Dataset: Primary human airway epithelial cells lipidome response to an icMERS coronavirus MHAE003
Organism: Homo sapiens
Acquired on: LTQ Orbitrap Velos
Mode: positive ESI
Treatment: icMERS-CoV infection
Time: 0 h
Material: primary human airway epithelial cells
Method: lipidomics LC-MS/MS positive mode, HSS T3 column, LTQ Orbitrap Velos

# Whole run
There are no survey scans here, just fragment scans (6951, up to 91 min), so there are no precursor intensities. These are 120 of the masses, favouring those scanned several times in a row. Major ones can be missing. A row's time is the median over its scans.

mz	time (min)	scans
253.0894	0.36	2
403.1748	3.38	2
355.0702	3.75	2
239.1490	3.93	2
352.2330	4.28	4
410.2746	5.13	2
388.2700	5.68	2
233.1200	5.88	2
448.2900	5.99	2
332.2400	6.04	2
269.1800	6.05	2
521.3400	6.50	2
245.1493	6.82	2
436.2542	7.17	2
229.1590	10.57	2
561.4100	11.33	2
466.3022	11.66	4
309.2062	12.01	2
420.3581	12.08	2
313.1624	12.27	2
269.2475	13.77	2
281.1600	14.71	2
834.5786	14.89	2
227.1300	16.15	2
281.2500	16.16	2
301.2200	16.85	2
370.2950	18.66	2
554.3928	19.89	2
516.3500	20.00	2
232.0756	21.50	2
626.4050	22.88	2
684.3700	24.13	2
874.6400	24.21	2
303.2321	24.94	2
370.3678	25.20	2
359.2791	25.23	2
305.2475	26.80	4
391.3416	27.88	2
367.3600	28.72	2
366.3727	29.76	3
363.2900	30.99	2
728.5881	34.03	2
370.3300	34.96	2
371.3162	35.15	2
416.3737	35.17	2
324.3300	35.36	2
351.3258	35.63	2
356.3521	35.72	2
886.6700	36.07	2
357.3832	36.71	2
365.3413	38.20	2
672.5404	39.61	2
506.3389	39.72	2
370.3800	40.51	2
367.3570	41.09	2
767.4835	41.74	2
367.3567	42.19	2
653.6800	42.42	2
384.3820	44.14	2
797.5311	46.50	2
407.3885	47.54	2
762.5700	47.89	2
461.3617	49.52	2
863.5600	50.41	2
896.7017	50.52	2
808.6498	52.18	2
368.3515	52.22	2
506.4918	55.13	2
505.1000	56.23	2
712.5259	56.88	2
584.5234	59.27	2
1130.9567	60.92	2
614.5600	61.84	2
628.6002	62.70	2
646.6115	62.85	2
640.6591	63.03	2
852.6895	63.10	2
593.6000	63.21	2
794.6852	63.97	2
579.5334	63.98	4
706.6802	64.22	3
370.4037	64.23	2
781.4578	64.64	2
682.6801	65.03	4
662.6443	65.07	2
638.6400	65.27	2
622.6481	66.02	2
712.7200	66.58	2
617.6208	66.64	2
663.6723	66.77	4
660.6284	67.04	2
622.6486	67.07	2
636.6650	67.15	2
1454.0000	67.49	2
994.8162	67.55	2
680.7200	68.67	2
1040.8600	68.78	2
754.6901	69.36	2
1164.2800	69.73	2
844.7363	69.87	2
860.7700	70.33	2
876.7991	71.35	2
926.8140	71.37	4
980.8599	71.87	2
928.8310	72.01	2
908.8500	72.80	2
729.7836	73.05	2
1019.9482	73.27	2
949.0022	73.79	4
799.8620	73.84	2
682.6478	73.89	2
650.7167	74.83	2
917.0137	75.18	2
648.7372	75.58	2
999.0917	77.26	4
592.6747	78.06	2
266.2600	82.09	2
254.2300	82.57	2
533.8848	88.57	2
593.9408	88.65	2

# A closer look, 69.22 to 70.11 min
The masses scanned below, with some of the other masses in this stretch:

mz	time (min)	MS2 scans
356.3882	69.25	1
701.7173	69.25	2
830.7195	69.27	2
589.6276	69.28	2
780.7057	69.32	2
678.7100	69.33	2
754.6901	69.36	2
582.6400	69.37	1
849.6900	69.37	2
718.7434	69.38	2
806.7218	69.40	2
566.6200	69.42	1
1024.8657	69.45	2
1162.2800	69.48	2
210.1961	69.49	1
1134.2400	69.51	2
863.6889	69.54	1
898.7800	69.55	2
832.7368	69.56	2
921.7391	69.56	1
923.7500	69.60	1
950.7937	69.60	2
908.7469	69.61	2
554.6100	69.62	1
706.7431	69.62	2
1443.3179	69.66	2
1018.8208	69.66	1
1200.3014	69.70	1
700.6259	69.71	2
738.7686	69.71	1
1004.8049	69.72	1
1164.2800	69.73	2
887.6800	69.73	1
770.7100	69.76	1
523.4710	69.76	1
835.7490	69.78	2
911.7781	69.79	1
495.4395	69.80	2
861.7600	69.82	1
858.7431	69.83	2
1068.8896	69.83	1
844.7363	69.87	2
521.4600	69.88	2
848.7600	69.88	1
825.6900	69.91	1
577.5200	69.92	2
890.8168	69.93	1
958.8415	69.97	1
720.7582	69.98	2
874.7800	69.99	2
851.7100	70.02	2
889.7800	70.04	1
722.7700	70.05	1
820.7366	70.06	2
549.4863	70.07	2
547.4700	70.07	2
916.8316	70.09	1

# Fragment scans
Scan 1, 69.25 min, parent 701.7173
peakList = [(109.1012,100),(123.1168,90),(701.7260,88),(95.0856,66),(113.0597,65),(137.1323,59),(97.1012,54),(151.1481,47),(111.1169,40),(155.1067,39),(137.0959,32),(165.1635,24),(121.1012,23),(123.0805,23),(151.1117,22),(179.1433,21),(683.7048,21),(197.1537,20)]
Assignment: Precursor loses H2O to 683.7048. Ranked ion formulas (unconfirmed): C48H93O2+, score 0.88. Under C48H93O2+: fragments: 683.7048 C48H91O+, 197.1537 C12H21O2+, 179.1433 C12H19O+, 165.1635 C12H21+, 155.1067 C9H15O2+, 151.1481 C11H19+, 151.1117 C10H15O+, 137.1323 C10H17+, 137.0959 C9H13O+, 123.1168 C9H15+, 123.0805 C8H11O+, 121.1012 C9H13+, 113.0597 C6H9O2+, 111.1169 C8H15+, 109.1012 C8H13+, 97.1012 C7H13+, 95.0856 C7H11+. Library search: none.

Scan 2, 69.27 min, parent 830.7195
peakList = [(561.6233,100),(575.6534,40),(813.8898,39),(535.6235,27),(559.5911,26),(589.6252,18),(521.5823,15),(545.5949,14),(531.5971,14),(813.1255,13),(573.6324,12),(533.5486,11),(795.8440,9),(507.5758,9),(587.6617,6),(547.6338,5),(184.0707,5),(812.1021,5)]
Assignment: The ion is C52H96NO6+. A better scan would help confirm this.

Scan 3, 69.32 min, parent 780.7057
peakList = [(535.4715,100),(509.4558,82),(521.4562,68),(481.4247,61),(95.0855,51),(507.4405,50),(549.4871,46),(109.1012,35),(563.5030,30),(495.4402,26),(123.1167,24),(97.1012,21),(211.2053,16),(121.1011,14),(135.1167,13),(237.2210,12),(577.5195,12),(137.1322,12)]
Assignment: Level 3: TG 45:1 | C48H90O6 | [M+NH4]+. Sum composition; the individual chains are not resolved.
Assigned peaks:
95.0855 C7H11+
97.1012 C7H13+
109.1012 C8H13+
121.1011 C9H13+
123.1167 C9H15+
135.1167 C10H15+
137.1322 C10H17+
211.2053 C14H27O+
237.2210 C16H29O+
481.4247 C30H57O4+
495.4402 C31H59O4+
507.4405 C32H59O4+
509.4558 C32H61O4+
521.4562 C33H61O4+
535.4715 C34H63O4+
549.4871 C35H65O4+
563.5030 C36H67O4+
577.5195 C37H69O4+

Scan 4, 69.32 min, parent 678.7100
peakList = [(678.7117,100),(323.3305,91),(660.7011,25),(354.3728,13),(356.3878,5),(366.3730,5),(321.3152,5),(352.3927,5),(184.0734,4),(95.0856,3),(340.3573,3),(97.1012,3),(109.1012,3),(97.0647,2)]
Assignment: Tentative composition C45H92NO2+.
Assigned peaks:
321.3152 C22H41O+
323.3305 C22H43O+
352.3927 C24H50N+
354.3728 C23H48NO+
356.3878 C23H50NO+
366.3730 C24H48NO+
660.7011 C45H90NO+ (H2O lost)
678.7117 C45H92NO2+ (precursor)

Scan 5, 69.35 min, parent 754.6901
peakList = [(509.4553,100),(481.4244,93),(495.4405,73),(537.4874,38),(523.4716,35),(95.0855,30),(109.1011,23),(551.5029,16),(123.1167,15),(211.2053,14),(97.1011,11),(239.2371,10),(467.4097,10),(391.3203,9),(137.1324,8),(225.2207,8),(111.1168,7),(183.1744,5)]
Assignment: triacylglycerol; TG 43:0; C46H88O6; [M+NH4]+. Sum composition; the individual chains are not resolved.
Assigned peaks:
95.0855 C7H11+
97.1011 C7H13+
109.1011 C8H13+
111.1168 C8H15+
123.1167 C9H15+
137.1324 C10H17+
183.1744 C12H23O+
211.2053 C14H27O+
225.2207 C15H29O+
239.2371 C16H31O+
391.3203 C25H43O3+
467.4097 C29H55O4+
481.4244 C30H57O4+
495.4405 C31H59O4+
509.4553 C32H61O4+
523.4716 C33H63O4+
537.4874 C34H65O4+
551.5029 C35H67O4+

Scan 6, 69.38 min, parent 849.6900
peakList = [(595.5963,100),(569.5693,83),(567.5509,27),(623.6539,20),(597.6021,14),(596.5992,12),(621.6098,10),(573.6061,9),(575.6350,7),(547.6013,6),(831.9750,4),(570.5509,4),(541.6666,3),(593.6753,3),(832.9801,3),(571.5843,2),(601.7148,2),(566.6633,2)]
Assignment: Tentative composition C53H94NaO6+. A better scan would help confirm this.

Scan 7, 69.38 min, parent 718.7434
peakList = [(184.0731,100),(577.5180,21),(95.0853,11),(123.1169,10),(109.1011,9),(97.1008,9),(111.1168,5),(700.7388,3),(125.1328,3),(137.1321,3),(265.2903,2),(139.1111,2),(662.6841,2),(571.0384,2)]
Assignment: Small ions: 123.1169 C9H15+, 111.1168 C8H15+, 109.1011 C8H13+, 97.1008 C7H13+, 95.0853 C7H11+. No confident formula. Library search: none.

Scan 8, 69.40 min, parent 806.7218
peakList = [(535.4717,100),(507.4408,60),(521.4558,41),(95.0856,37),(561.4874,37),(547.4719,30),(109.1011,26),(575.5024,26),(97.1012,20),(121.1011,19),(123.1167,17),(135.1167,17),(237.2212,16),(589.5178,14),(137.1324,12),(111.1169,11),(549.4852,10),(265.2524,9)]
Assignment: Lipid: TG 47:2 (C50H92O6, [M+NH4]+).
Assigned peaks:
95.0856 C7H11+
97.1012 C7H13+
109.1011 C8H13+
111.1169 C8H15+
121.1011 C9H13+
123.1167 C9H15+
135.1167 C10H15+
137.1324 C10H17+
237.2212 C16H29O+
265.2524 C18H33O+
507.4408 C32H59O4+
521.4558 C33H61O4+
535.4717 C34H63O4+
547.4719 C35H63O4+
549.4852 C35H65O4+
561.4874 C36H65O4+
575.5024 C37H67O4+
589.5178 C38H69O4+

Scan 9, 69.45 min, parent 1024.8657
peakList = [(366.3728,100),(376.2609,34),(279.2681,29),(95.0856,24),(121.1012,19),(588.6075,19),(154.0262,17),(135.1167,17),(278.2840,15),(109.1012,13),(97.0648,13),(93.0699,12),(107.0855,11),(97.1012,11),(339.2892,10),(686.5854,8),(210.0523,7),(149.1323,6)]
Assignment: Small ions: 149.1323 C11H17+, 135.1167 C10H15+, 121.1012 C9H13+, 109.1012 C8H13+, 107.0855 C8H11+, 97.1012 C7H13+, 95.0856 C7H11+, 93.0699 C7H9+. No confident formula. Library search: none.

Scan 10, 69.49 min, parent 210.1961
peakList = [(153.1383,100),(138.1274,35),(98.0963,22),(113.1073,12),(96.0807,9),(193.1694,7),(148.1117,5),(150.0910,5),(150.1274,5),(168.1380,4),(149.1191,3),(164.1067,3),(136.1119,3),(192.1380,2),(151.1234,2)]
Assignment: Likely formula C12H23N3 ([M+H]+, ion C12H24N3+).
Assigned peaks:
96.0807 C6H10N+ (C6H14N2 lost)
98.0963 C6H12N+ (C6H12N2 lost)
113.1073 C6H13N2+ (C6H11N lost)
138.1274 C9H16N+ (C3H8N2 lost)
150.1274 C10H16N+ (C2H8N2 lost)
153.1383 C9H17N2+ (C3H7N lost)
193.1694 C12H21N2+ (NH3 lost)

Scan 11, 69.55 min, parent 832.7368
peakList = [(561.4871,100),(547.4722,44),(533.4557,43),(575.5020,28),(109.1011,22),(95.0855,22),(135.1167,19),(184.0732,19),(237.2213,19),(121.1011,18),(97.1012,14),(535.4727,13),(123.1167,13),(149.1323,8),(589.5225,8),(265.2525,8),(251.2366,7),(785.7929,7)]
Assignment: [M+NH4]+ of TG 49:3, C52H94O6 (rule-based lipid annotation). Sum composition; the individual chains are not resolved.
Assigned peaks:
95.0855 C7H11+
97.1012 C7H13+
109.1011 C8H13+
121.1011 C9H13+
123.1167 C9H15+
135.1167 C10H15+
149.1323 C11H17+
237.2213 C16H29O+
251.2366 C17H31O+
265.2525 C18H33O+
533.4557 C34H61O4+
535.4727 C34H63O4+
547.4722 C35H63O4+
561.4871 C36H65O4+
575.5020 C37H67O4+
589.5225 C38H69O4+

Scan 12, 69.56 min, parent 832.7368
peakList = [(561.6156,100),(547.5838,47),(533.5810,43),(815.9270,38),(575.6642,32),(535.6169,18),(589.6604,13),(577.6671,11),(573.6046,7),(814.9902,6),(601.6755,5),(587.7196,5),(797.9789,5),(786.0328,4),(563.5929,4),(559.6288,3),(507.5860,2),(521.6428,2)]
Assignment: Tentative composition C52H98NO6+.

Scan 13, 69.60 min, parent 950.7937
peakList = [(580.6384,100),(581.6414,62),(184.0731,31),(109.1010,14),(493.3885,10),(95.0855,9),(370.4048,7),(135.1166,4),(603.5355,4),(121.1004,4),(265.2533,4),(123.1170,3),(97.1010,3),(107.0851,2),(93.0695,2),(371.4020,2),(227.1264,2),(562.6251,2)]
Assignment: Small ions: 109.1010 C8H13+, 95.0855 C7H11+. No confident formula. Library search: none.

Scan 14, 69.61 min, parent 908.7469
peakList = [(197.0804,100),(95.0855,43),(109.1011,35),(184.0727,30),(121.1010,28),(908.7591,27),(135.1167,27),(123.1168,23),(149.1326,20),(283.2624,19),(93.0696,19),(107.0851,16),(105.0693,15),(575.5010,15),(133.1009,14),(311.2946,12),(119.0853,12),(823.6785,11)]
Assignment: Small ions: 149.1326 C11H17+, 135.1167 C10H15+, 133.1009 C10H13+, 123.1168 C9H15+, 121.1010 C9H13+, 119.0853 C9H11+, 109.1011 C8H13+, 107.0851 C8H11+, 105.0693 C8H9+, 95.0855 C7H11+, 93.0696 C7H9+. No confident formula. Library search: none.

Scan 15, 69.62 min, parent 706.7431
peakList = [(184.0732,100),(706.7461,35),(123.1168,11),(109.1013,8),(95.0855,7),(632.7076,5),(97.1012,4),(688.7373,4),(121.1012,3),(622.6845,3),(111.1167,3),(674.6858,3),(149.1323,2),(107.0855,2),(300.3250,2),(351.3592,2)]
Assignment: Small ions: 123.1168 C9H15+, 109.1013 C8H13+, 95.0855 C7H11+. No confident formula. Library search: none.

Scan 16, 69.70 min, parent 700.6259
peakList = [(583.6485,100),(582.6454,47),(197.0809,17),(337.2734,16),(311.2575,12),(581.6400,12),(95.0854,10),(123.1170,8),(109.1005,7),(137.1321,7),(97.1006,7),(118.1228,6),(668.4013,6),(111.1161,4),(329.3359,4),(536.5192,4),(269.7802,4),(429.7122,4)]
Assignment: Small ions: 137.1321 C10H17+, 123.1170 C9H15+, 118.1228 C6H16NO+, 109.1005 C8H13+, 97.1006 C7H13+, 95.0854 C7H11+. No confident formula. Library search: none.

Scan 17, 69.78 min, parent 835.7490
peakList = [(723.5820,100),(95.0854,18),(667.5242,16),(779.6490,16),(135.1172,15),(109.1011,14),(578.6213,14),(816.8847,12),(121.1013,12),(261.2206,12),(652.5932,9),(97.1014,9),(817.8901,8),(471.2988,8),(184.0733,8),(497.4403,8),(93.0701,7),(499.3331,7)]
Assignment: Small ions: 135.1172 C10H15+, 121.1013 C9H13+, 109.1011 C8H13+, 97.1014 C7H13+, 95.0854 C7H11+, 93.0701 C7H9+. No confident formula. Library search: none.

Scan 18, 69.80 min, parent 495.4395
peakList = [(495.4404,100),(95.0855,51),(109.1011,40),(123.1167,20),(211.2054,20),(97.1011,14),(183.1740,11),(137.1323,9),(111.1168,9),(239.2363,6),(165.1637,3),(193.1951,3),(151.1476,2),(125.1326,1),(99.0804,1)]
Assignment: Tentative composition C31H59O4+.
Assigned peaks:
95.0855 C7H11+
97.1011 C7H13+
109.1011 C8H13+
111.1168 C8H15+
123.1167 C9H15+
137.1323 C10H17+
151.1476 C11H19+
165.1637 C12H21+
183.1740 C12H23O+
193.1951 C14H25+
211.2054 C14H27O+
239.2363 C16H31O+
495.4404 C31H59O4+ (precursor)

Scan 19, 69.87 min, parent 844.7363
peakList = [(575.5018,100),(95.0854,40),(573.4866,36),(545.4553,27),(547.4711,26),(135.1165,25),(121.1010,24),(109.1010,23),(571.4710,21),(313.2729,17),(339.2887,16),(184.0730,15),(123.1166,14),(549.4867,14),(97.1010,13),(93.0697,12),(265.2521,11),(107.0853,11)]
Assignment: Level 3: TG 50:4 | C53H94O6 | [M+NH4]+.
Assigned peaks:
93.0697 C7H9+
95.0854 C7H11+
97.1010 C7H13+
107.0853 C8H11+
109.1010 C8H13+
121.1010 C9H13+
123.1166 C9H15+
135.1165 C10H15+
265.2521 C18H33O+
313.2729 C19H37O3+
339.2887 C21H39O3+
545.4553 C35H61O4+
547.4711 C35H63O4+
549.4867 C35H65O4+
571.4710 C37H63O4+
573.4866 C37H65O4+
575.5018 C37H67O4+

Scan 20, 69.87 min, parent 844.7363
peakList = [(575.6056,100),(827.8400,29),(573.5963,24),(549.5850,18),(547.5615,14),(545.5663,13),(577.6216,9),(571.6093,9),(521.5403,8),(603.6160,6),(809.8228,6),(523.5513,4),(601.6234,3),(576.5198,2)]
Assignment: The ion is C53H98NO6+. A better scan would help confirm this.

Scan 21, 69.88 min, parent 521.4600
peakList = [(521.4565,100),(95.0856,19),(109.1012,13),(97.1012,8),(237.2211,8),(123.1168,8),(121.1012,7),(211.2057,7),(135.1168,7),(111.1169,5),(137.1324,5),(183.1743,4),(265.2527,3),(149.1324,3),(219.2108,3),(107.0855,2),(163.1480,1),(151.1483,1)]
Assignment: Likely formula C33H62O5 ([M+H-H2O]+, ion C33H61O4+). Class: Glycerolipids.
Assigned peaks:
95.0856 C7H11+
97.1012 C7H13+
107.0855 C8H11+
109.1012 C8H13+
111.1169 C8H15+
121.1012 C9H13+
123.1168 C9H15+
135.1168 C10H15+
137.1324 C10H17+
149.1324 C11H17+
151.1483 C11H19+
163.1480 C12H19+
183.1743 C12H23O+
211.2057 C14H27O+
219.2108 C16H27+
237.2211 C16H29O+
265.2527 C18H33O+
521.4565 C33H61O4+ (precursor)

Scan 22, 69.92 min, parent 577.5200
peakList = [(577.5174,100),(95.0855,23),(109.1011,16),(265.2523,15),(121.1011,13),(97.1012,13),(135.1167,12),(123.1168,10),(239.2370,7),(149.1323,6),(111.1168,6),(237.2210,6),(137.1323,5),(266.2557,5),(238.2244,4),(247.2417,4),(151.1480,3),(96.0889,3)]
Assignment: The ion is C37H69O4+. Class: Glycerolipids.
Assigned peaks:
95.0855 C7H11+
97.1012 C7H13+
109.1011 C8H13+
111.1168 C8H15+
121.1011 C9H13+
123.1168 C9H15+
135.1167 C10H15+
137.1323 C10H17+
149.1323 C11H17+
151.1480 C11H19+
237.2210 C16H29O+
239.2370 C16H31O+
247.2417 C18H31+
265.2523 C18H33O+
577.5174 C37H69O4+ (precursor)

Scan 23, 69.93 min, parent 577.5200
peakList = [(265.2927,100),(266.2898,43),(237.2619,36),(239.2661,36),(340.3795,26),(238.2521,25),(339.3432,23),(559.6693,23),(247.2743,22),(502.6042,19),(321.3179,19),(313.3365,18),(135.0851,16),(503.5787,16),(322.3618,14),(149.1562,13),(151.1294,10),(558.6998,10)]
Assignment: Tentative composition C37H69O4+.

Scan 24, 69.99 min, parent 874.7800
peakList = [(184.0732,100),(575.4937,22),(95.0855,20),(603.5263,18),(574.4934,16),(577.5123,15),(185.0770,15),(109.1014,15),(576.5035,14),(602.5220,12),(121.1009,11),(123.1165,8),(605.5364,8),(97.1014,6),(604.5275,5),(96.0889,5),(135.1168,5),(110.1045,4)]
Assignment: Small ions: 123.1165 C9H15+, 121.1009 C9H13+, 109.1014 C8H13+, 97.1014 C7H13+, 95.0855 C7H11+. No confident formula. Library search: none.

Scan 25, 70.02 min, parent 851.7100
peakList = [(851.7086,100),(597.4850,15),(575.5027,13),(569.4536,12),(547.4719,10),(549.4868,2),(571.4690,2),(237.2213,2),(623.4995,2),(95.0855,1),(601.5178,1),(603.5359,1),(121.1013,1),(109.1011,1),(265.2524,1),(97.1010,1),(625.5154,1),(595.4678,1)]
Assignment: Likely formula C53H96O6 ([M+Na]+, ion C53H96NaO6+). Class: Glycerolipids.
Assigned peaks:
95.0855 C7H11+
97.1010 C7H13+
109.1011 C8H13+
121.1013 C9H13+
237.2213 C16H29O+
265.2524 C18H33O+
595.4678 C37H64NaO4+
623.4995 C39H68NaO4+
851.7086 C53H96NaO6+ (precursor)

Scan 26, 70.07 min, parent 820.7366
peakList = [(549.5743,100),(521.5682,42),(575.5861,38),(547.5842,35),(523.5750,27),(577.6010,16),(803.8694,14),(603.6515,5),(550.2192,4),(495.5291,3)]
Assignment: The ion is C51H98NO6+. A better scan would help confirm this.

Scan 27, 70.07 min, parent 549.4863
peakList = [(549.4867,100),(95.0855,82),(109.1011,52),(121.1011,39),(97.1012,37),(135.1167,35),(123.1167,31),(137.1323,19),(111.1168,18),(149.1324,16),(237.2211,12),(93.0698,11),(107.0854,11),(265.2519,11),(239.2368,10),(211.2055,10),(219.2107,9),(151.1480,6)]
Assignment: Likely formula C35H66O5 ([M+H-H2O]+, ion C35H65O4+). Class: Glycerolipids.
Assigned peaks:
93.0698 C7H9+
95.0855 C7H11+
97.1012 C7H13+
107.0854 C8H11+
109.1011 C8H13+
111.1168 C8H15+
121.1011 C9H13+
123.1167 C9H15+
135.1167 C10H15+
137.1323 C10H17+
149.1324 C11H17+
151.1480 C11H19+
211.2055 C14H27O+
219.2107 C16H27+
237.2211 C16H29O+
239.2368 C16H31O+
265.2519 C18H33O+
549.4867 C35H65O4+ (precursor)

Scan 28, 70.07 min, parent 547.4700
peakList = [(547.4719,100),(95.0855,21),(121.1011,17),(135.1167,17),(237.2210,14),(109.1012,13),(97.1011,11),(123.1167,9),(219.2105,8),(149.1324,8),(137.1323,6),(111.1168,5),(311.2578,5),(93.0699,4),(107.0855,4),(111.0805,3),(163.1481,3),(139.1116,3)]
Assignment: The ion is C35H63O4+. Class: Glycerolipids.
Assigned peaks:
93.0699 C7H9+
95.0855 C7H11+
97.1011 C7H13+
107.0855 C8H11+
109.1012 C8H13+
111.0805 C7H11O+
111.1168 C8H15+
121.1011 C9H13+
123.1167 C9H15+
135.1167 C10H15+
137.1323 C10H17+
139.1116 C9H15O+
149.1324 C11H17+
163.1481 C12H19+
219.2105 C16H27+
237.2210 C16H29O+
311.2578 C19H35O3+
547.4719 C35H63O4+ (precursor)

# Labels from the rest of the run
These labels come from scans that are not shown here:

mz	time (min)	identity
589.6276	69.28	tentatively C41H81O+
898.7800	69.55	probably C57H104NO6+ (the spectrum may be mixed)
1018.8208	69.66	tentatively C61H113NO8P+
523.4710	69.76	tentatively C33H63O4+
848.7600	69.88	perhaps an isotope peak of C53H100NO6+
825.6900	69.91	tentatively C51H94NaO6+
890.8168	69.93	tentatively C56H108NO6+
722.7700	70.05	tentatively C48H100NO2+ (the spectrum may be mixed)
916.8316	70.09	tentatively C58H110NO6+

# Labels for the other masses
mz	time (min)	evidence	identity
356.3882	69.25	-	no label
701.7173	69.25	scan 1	no label
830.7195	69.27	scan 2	probably C52H96NO6+
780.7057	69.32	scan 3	TG 45:1, C48H90O6 [M+NH4]+
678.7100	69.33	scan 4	tentatively C45H92NO2+
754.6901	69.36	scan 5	TG 43:0, C46H88O6 [M+NH4]+
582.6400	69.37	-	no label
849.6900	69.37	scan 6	tentatively C53H94NaO6+
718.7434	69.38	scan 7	no label
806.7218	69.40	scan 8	TG 47:2, C50H92O6 [M+NH4]+
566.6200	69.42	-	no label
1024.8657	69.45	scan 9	no label
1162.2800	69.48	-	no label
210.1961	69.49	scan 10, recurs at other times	probably C12H23N3 [M+H]+ (perhaps background, or a peak's tail)
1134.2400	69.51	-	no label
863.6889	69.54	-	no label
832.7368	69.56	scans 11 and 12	TG 49:3, C52H94O6 [M+NH4]+
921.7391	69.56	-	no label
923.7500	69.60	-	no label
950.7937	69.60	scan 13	no label
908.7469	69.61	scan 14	no label
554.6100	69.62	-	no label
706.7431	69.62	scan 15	no label
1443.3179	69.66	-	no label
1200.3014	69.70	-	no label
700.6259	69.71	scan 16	no label
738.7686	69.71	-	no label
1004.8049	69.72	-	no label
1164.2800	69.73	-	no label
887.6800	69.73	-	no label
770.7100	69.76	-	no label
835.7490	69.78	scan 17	no label
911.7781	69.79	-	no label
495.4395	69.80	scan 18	tentatively C31H59O4+
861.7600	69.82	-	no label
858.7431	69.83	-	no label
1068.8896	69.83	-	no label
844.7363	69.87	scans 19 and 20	TG 50:4, C53H94O6 [M+NH4]+
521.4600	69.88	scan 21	probably C33H62O5 [M+H-H2O]+
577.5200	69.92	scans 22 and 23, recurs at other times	C37H69O4+ (perhaps background, or a peak's tail)
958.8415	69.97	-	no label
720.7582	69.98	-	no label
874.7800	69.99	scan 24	no label
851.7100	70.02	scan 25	probably C53H96O6 [M+Na]+
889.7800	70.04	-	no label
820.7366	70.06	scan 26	probably C51H98NO6+
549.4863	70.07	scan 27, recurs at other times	probably C35H66O5 [M+H-H2O]+ (perhaps background, or a peak's tail)
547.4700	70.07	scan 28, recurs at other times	C35H63O4+ (perhaps background, or a peak's tail)